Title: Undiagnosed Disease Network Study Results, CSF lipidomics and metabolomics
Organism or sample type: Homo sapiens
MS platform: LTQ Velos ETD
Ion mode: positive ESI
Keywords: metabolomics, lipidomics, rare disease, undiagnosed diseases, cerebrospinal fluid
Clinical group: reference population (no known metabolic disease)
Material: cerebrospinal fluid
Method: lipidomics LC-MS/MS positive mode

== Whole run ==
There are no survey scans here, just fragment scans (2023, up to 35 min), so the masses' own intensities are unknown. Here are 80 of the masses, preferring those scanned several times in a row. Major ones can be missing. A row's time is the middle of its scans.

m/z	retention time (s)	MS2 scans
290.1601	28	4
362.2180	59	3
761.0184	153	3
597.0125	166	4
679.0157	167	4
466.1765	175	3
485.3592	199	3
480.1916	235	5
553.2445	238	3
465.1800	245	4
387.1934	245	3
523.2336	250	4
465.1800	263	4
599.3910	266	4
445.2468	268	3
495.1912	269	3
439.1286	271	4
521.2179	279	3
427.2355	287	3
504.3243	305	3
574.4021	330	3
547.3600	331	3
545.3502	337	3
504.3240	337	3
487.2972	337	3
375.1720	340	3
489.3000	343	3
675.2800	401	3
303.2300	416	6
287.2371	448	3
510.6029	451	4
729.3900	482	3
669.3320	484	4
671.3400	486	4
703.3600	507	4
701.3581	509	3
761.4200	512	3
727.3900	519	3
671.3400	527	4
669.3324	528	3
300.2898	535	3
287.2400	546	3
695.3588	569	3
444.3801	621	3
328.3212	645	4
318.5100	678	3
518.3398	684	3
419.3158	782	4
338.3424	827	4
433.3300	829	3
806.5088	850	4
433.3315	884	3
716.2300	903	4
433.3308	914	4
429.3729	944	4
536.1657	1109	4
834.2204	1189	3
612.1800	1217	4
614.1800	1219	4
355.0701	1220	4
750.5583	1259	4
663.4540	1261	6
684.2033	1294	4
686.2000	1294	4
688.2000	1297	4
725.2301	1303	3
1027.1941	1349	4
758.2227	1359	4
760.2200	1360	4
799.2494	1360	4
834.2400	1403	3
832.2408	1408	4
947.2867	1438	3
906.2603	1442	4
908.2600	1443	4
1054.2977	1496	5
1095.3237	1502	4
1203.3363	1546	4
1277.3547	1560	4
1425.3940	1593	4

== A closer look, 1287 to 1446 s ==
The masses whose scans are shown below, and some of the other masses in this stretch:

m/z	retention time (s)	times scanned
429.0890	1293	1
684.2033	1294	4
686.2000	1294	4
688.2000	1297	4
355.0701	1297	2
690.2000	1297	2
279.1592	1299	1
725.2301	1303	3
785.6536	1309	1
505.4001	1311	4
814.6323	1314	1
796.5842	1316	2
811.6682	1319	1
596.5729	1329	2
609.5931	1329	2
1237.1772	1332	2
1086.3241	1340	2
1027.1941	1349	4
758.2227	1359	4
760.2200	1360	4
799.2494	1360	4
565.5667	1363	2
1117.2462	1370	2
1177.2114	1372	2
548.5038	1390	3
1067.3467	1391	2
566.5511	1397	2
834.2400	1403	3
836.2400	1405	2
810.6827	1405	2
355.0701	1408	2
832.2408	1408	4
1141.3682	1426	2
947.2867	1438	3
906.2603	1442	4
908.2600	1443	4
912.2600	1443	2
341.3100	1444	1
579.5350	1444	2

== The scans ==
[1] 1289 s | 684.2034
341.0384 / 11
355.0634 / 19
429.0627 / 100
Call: Reads as siloxane background ion. This scan alone may not settle the call. Confidence 0.93.

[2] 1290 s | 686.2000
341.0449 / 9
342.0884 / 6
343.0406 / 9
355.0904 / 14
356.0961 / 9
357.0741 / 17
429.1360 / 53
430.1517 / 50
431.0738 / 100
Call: Reads as siloxane background ion. This scan alone may not settle the call. Confidence 0.93.

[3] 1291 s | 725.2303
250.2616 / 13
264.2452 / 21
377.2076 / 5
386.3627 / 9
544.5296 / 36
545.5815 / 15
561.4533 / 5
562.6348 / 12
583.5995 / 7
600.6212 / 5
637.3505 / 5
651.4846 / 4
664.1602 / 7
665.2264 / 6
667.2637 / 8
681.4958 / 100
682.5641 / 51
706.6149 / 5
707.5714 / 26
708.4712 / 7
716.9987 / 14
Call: Tentative composition C33H41O18+. This scan alone may not settle the call. Much of the strong signal is not assigned to this ion.

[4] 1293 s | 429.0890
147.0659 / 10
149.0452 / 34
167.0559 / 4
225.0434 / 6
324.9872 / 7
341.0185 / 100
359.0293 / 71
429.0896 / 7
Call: Reads as siloxane background ion. Confidence 0.95.

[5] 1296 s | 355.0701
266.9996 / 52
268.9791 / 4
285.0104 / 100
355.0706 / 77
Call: Reads as siloxane background ion. Confidence 0.95.

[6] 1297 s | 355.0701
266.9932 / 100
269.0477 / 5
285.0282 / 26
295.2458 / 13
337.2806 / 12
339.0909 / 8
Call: Reads as siloxane background ion. This scan alone may not settle the call. Confidence 0.93.

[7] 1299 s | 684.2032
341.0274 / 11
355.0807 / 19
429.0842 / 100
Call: Reads as siloxane background ion. This scan alone may not settle the call. Confidence 0.93.

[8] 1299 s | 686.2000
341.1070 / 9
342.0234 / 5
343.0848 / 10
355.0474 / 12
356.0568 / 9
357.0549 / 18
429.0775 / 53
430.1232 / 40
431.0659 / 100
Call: Reads as siloxane background ion. This scan alone may not settle the call. Confidence 0.93.

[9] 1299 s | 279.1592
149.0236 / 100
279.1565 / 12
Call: Ion C16H23O4+, likely [M+H]+ of C16H22O4; structure open. Confidence 0.85. Class: Benzene and substituted derivatives.
Peaks: m/z 149.0236 C8H5O3+; m/z 279.1565 precursor
Structure candidates for C16H22O4 [M+H]+, most likely first: Dibutyl phthalate, CCCCOC(=O)c1ccccc1C(=O)OCCCC (34%); Octyl hydrogen phthalate, CCCCCCCCOC(=O)c1ccccc1C(=O)O (6%); Diisobutyl phthalate, CC(C)COC(=O)c1ccccc1C(=O)OCC(C)C (6%); not listed (54%)

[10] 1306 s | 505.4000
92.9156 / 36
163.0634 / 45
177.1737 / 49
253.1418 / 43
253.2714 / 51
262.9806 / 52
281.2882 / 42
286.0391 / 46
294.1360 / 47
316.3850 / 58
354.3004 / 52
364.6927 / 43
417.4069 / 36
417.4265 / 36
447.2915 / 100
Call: Tentative composition C30H53N2O4+. This scan alone may not settle the call.

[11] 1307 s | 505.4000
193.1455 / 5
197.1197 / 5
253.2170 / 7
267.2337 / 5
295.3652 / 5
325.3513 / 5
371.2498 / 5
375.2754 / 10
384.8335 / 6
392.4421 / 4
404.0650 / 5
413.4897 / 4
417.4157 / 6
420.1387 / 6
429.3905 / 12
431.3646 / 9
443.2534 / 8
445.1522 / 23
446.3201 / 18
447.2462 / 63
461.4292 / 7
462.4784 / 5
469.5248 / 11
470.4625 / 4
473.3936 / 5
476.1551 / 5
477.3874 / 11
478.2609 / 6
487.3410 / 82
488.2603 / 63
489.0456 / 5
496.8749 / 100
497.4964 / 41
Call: Tentative composition C30H53N2O4+. This scan alone may not settle the call.

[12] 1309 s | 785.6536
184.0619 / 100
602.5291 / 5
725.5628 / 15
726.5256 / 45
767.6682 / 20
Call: Ion formula C45H90N2O6P+; adduct and structure open. This scan alone may not settle the call. Confidence 0.91.
Peaks: m/z 602.5291 C35H73NO4P+

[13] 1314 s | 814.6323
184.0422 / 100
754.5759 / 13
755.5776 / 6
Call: Ion formula C46H89NO8P+; adduct and structure open. This scan alone may not settle the call.

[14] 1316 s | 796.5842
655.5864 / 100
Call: Ion formula C45H83NO8P+; adduct and structure open. This scan alone may not settle the call.

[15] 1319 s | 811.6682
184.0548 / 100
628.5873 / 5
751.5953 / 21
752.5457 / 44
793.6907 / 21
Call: Tentative composition C47H92N2O6P+. This scan alone may not settle the call. Much of the strong signal is not assigned to this ion.

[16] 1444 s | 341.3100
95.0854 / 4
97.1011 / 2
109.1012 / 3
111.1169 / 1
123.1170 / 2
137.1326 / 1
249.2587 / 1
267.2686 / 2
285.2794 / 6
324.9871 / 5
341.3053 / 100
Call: By mass alone: 137.1326 C10H17+, 123.1170 C9H15+, 111.1169 C8H15+, 109.1012 C8H13+, 97.1011 C7H13+, 95.0854 C7H11+. No formula scored well. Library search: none.

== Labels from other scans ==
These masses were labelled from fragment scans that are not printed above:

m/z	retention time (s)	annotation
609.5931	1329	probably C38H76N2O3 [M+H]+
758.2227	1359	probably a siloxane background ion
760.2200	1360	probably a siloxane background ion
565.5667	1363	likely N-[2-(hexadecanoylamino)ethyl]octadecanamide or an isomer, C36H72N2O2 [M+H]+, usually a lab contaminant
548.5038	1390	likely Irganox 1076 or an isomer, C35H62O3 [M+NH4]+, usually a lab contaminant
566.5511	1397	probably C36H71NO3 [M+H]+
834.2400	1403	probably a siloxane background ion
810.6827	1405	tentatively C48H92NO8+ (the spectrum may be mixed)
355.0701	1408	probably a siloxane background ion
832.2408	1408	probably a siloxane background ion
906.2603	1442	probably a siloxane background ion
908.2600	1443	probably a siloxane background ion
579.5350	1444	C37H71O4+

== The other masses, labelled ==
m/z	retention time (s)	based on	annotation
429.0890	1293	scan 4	probably a siloxane background ion
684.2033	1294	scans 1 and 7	probably a siloxane background ion
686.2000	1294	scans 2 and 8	probably a siloxane background ion
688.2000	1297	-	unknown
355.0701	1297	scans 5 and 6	probably a siloxane background ion
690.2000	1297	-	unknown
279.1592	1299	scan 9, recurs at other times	probably C16H22O4 [M+H]+ (perhaps background, or a peak's tail)
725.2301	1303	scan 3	tentatively C33H41O18+ (the spectrum may be mixed)
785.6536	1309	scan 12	probably C45H90N2O6P+
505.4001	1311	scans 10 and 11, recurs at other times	tentatively C30H53N2O4+ (perhaps background, or a peak's tail)
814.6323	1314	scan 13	probably C46H89NO8P+
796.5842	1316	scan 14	probably C45H83NO8P+
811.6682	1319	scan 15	tentatively C47H92N2O6P+ (the spectrum may be mixed)
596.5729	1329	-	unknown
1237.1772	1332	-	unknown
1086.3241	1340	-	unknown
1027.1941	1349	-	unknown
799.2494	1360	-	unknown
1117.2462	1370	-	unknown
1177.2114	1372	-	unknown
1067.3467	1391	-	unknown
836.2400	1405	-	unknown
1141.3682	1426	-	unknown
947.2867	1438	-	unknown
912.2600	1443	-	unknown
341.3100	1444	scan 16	unknown